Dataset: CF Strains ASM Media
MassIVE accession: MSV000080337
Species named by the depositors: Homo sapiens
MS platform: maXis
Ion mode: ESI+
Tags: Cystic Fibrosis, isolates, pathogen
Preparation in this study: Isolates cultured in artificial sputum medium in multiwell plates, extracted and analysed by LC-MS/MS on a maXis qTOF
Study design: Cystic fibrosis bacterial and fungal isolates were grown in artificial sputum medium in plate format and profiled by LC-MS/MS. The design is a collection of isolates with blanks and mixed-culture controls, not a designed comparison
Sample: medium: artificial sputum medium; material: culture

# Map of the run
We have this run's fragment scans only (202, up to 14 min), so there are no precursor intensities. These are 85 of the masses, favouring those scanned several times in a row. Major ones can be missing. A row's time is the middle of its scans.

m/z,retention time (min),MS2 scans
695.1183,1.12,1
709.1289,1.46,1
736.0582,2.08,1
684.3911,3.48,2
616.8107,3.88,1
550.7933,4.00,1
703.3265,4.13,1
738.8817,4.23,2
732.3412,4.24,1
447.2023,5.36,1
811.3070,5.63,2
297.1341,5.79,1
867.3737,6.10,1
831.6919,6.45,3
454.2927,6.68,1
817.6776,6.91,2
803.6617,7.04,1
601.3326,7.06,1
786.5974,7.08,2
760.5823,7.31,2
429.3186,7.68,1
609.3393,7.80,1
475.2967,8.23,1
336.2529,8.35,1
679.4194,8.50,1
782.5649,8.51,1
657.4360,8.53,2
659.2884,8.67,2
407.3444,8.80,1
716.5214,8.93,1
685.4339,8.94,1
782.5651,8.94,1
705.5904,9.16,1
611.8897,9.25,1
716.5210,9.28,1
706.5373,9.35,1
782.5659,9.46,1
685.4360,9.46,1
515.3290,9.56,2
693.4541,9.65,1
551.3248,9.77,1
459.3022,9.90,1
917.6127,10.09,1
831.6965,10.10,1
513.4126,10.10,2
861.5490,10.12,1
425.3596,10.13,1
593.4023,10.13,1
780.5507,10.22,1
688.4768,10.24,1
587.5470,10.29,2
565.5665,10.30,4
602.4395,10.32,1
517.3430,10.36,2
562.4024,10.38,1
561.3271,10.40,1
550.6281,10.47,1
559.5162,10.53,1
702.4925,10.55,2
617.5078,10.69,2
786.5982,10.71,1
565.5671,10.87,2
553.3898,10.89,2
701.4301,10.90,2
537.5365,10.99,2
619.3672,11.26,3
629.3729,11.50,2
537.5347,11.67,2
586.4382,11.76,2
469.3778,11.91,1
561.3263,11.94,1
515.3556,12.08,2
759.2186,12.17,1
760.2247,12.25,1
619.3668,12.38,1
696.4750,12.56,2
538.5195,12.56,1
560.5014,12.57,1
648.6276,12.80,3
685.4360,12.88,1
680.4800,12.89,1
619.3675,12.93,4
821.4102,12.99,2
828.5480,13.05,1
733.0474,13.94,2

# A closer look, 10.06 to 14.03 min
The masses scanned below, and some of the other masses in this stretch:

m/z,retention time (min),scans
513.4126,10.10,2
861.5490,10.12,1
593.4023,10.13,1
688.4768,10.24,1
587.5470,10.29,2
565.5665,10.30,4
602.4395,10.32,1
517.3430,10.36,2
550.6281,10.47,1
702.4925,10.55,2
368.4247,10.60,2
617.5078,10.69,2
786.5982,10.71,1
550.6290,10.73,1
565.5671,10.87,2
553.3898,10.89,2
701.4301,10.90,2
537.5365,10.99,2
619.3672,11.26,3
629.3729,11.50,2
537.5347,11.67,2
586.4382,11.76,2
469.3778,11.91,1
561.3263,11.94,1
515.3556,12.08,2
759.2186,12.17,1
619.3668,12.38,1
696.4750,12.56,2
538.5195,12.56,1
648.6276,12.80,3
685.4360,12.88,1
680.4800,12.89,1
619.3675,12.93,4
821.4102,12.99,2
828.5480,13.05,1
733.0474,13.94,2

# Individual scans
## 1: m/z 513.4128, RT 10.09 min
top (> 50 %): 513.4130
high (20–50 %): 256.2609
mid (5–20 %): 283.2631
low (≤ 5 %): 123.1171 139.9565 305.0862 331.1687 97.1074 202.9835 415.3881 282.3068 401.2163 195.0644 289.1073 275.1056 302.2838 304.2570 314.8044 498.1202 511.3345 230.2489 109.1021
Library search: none. Formula: undetermined. By mass alone: 123.1171 C9H15+, 109.1021 C8H13+.

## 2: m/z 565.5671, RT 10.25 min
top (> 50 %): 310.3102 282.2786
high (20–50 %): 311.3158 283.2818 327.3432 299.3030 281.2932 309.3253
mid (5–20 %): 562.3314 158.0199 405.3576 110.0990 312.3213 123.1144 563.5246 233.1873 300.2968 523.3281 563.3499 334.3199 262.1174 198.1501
Tentative composition C36H73N2O2+. (p = 0.83).
Possible structures for C36H72N2O2 [M+H]+ (probability): N-[2-(hexadecanoylamino)ethyl]octadecanamide, CCCCCCCCCCCCCCCCCC(=O)NCCNC(=O)CCCCCCCCCCCCCCC (0.20); N-[4-(hexadecanoylamino)butyl]hexadecanamide, CCCCCCCCCCCCCCCC(=O)NCCCCNC(=O)CCCCCCCCCCCCCCC (0.10); other (0.70)
Fragment ions: 198.1501 C11H20NO2+; 281.2932 C18H37N2+; 282.2786 C18H36NO+; 309.3253 C20H41N2+; 310.3102 C20H40NO+

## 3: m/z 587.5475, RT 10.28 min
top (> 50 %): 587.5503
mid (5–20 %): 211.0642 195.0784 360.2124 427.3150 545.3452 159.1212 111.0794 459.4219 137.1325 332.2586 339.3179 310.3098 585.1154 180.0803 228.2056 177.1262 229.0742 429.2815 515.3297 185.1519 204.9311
Tentative composition C36H72N2NaO2+. This ion alone may not settle the call.

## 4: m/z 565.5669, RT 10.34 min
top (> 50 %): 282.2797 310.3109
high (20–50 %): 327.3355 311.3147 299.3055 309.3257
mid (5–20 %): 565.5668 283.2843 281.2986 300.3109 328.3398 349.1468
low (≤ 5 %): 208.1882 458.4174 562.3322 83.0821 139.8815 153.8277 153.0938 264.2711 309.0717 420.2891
[M+H]+ of C36H72N2O2; probably N-[2-(hexadecanoylamino)ethyl]octadecanamide, CCCCCCCCCCCCCCCCCC(=O)NCCNC(=O)CCCCCCCCCCCCCCC or a near isomer. (p = 0.71).
Fragment ions: 282.2797 C18H36NO+; 299.3055 C18H39N2O+; 309.3257 C20H41N2+; 310.3109 C20H40NO+; 327.3355 C20H43N2O+; 565.5668 C36H73N2O2+ (precursor)

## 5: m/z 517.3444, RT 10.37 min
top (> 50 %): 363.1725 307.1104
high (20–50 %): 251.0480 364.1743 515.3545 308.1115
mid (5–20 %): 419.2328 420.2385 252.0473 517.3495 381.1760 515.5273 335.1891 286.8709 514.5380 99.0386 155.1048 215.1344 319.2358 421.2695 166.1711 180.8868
Tentative composition C31H50O4P+. This ion alone may not settle the call. (p = 0.67).
Fragment ions: 307.1104 C16H20O4P+; 363.1725 C20H28O4P+; 419.2328 C24H36O4P+ loss of C7H14; 517.3495 C31H50O4P+ (precursor)

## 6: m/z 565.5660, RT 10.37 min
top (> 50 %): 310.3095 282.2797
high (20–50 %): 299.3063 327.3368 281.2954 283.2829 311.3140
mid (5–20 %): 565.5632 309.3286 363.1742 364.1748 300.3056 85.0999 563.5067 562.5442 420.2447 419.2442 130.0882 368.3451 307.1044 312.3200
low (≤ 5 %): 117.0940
[M+H]+ of C36H72N2O2; probably N-[2-(hexadecanoylamino)ethyl]octadecanamide, CCCCCCCCCCCCCCCCCC(=O)NCCNC(=O)CCCCCCCCCCCCCCC or a near isomer. (p = 0.70).
Fragment ions: 85.0999 C6H13+; 281.2954 C18H37N2+; 282.2797 C18H36NO+; 299.3063 C18H39N2O+; 309.3286 C20H41N2+; 310.3095 C20H40NO+; 327.3368 C20H43N2O+; 565.5632 C36H73N2O2+ (precursor)

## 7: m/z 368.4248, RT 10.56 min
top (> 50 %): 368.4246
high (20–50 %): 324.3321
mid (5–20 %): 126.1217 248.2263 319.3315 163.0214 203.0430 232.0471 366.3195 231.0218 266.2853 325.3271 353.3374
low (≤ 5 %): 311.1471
Tentative composition C25H54N+. This scan alone may not settle the call.

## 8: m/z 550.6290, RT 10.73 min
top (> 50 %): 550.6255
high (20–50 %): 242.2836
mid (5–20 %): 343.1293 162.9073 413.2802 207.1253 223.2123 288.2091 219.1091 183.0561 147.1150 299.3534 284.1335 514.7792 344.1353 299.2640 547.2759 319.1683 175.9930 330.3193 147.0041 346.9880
Tentative composition C38H80N+. Much of the strong signal is not assigned to this ion.

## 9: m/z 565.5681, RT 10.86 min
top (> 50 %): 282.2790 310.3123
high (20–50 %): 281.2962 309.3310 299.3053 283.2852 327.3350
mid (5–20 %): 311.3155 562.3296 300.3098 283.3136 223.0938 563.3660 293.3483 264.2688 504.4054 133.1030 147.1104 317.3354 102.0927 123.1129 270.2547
Tentative composition C36H73N2O2+. (p = 0.58).
Possible structures for C36H72N2O2 [M+H]+ (probability): N-[2-(hexadecanoylamino)ethyl]octadecanamide, CCCCCCCCCCCCCCCCCC(=O)NCCNC(=O)CCCCCCCCCCCCCCC (0.29); N-[4-(hexadecanoylamino)butyl]hexadecanamide, CCCCCCCCCCCCCCCC(=O)NCCCCNC(=O)CCCCCCCCCCCCCCC (0.09); other (0.62)
Fragment ions: 102.0927 C5H12NO+; 264.2688 C18H34N+; 281.2962 C18H37N2+; 282.2790 C18H36NO+; 299.3053 C18H39N2O+; 310.3123 C20H40NO+; 327.3350 C20H43N2O+

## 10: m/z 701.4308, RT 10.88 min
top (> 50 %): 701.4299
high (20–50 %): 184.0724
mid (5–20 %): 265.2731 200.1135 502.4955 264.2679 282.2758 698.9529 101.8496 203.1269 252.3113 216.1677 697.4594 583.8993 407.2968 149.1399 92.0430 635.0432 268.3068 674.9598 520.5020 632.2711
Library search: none. Formula: undetermined. By mass alone: 149.1399 C5H17N4O+.

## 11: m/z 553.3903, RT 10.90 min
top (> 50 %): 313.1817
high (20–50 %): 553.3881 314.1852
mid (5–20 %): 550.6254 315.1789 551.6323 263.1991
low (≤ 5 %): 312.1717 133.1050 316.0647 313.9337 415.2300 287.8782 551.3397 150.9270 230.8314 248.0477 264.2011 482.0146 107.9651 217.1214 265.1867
Tentative composition C30H58NaO5S+. (p = 0.71).
Possible structures for C30H58O5S [M+Na]+ (probability): Didodecyl 3,3'-sulphinylbispropionate, CCCCCCCCCCCCOC(=O)CC[S+]([O-])CCC(=O)OCCCCCCCCCCCC (0.37); other (0.63)

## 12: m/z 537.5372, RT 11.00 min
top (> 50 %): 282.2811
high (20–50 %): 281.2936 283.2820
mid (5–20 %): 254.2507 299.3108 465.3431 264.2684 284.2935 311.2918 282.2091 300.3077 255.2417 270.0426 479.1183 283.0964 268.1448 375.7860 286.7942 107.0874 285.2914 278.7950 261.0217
C34H69N2O2+; most likely C34H68N2O2 as [M+H]+. No structure assigned. This scan alone may not settle the call. (p = 0.74).
Possible structures for C34H68N2O2 [M+H]+ (probability): N-[2-(hexadecanoylamino)ethyl]hexadecanamide, CCCCCCCCCCCCCCCC(=O)NCCNC(=O)CCCCCCCCCCCCCCC (0.21); 2-hexyl-N-[2-(2-hexyldecanoylamino)ethyl]decanamide, CCCCCCCCC(CCCCCC)C(=O)NCCNC(=O)C(CCCCCC)CCCCCCCC (0.03); other (0.76)
Fragment ions: 255.2417 C15H31N2O+; 264.2684 C18H34N+; 281.2936 C18H37N2+; 282.2811 C18H36NO+; 284.2935 C18H38NO+; 285.2914 C17H37N2O+

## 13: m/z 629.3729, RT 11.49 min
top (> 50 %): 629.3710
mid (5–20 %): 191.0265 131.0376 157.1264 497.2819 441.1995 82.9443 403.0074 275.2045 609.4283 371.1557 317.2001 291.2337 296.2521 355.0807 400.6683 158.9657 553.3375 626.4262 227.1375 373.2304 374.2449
Tentative composition C38H55NaO4P+. This ion alone may not settle the call.

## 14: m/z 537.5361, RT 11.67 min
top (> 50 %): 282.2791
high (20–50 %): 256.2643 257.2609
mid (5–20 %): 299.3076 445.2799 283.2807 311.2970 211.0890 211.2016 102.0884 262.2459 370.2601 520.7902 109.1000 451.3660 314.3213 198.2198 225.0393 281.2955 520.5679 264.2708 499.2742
C34H69N2O2+; most likely C34H68N2O2 as [M+H]+. No structure assigned. (p = 0.71).
Possible structures for C34H68N2O2 [M+H]+ (probability): N-[2-(hexadecanoylamino)ethyl]hexadecanamide, CCCCCCCCCCCCCCCC(=O)NCCNC(=O)CCCCCCCCCCCCCCC (0.37); 18-(hexadecanoylamino)octadecanamide, CCCCCCCCCCCCCCCC(=O)NCCCCCCCCCCCCCCCCCC(N)=O (0.05); 2-hexyl-N-[2-(2-hexyldecanoylamino)ethyl]decanamide, CCCCCCCCC(CCCCCC)C(=O)NCCNC(=O)C(CCCCCC)CCCCCCCC (0.03); other (0.55)
Fragment ions: 109.1000 C8H13+; 256.2643 C16H34NO+; 257.2609 C15H33N2O+; 264.2708 C18H34N+; 281.2955 C18H37N2+; 282.2791 C18H36NO+; 299.3076 C18H39N2O+; 311.2970 C20H39O2+

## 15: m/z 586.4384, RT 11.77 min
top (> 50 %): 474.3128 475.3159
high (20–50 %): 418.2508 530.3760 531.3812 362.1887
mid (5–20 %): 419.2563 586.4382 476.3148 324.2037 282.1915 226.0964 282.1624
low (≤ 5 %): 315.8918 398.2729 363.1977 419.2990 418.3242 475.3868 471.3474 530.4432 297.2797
C36H61NO3P+; most likely C36H60NO3P as [M+H]+. No structure assigned. (p = 0.80). Likely class: Benzene and substituted derivatives.
Possible structures for C36H60NO3P [M+H]+ (probability): CCCCN(CCCC)P(=O)(Oc1ccc(C(C)(C)C)cc1C(C)(C)C)Oc1ccc(C(C)(C)C)cc1C(C)(C)C (in silico) (0.11); CC(C)(C)c1cc(C(C)(C)C)c(OP(N)(=O)Oc2c(C(C)(C)C)cc(C(C)(C)C)cc2C(C)(C)C)c(C(C)(C)C)c1 (in silico) (0.03); other (0.86)
Fragment ions: 362.1887 C20H29NO3P+; 418.2508 C24H37NO3P+; 474.3128 C28H45NO3P+; 530.3760 C32H53NO3P+ loss of C4H8; 586.4382 C36H61NO3P+ (precursor)

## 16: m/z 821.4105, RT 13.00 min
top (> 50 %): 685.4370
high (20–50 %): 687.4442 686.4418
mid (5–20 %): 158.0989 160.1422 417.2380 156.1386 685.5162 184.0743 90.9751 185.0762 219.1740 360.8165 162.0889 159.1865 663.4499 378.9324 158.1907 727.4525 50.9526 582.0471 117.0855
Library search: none. Formula: undetermined. By mass alone: 159.1865 C9H23N2+, 158.1907 C10H24N+.

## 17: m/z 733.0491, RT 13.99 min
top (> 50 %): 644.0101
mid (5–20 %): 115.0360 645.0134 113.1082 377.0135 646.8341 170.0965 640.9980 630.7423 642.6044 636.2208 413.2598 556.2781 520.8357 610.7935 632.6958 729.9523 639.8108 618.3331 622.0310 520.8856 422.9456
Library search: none. Formula: undetermined. By mass alone: 170.0965 C12H12N+, 113.1082 C6H13N2+.

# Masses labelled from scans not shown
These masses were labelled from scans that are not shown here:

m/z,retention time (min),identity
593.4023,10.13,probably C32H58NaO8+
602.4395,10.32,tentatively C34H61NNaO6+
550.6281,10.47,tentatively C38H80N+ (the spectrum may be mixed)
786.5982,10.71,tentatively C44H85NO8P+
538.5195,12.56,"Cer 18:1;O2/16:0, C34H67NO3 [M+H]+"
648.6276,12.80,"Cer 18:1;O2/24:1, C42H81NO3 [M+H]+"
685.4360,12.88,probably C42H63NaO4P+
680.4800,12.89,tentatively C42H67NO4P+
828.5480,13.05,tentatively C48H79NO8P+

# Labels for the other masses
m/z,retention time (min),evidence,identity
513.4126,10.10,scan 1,not assigned
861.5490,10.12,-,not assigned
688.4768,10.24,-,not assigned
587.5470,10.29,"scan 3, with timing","probably [M+Na]+ of the molecule that gives 565.5665 (likely N-[2-(hexadecanoylamino)ethyl]octadecanamide or an isomer), usually a lab contaminant"
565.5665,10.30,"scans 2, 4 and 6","likely N-[2-(hexadecanoylamino)ethyl]octadecanamide or an isomer, C36H72N2O2 [M+H]+, usually a lab contaminant"
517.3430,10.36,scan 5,tentatively C31H50O4P+
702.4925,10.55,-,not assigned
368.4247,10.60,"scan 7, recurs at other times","tentatively C25H54N+ (perhaps background, or a peak's tail)"
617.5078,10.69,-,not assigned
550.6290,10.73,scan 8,tentatively C38H80N+ (the spectrum may be mixed)
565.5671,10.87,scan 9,tentatively C36H73N2O2+
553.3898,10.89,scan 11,tentatively C30H58NaO5S+
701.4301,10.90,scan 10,not assigned
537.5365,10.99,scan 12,probably C34H68N2O2 [M+H]+
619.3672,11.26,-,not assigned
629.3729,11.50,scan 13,tentatively C38H55NaO4P+
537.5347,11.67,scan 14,probably C34H68N2O2 [M+H]+
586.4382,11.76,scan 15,probably C36H60NO3P [M+H]+
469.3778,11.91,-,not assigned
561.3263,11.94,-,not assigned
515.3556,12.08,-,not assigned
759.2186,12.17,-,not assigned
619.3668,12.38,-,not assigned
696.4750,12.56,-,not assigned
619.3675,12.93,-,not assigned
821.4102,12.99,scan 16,not assigned
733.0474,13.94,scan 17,not assigned

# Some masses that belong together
- At 10.30 min, 2 masses probably come from one molecule, likely N-[2-(hexadecanoylamino)ethyl]octadecanamide or an isomer (C36H72N2O2), usually a lab contaminant: 565.5665 [M+H]+ and 587.5470 [M+Na]+.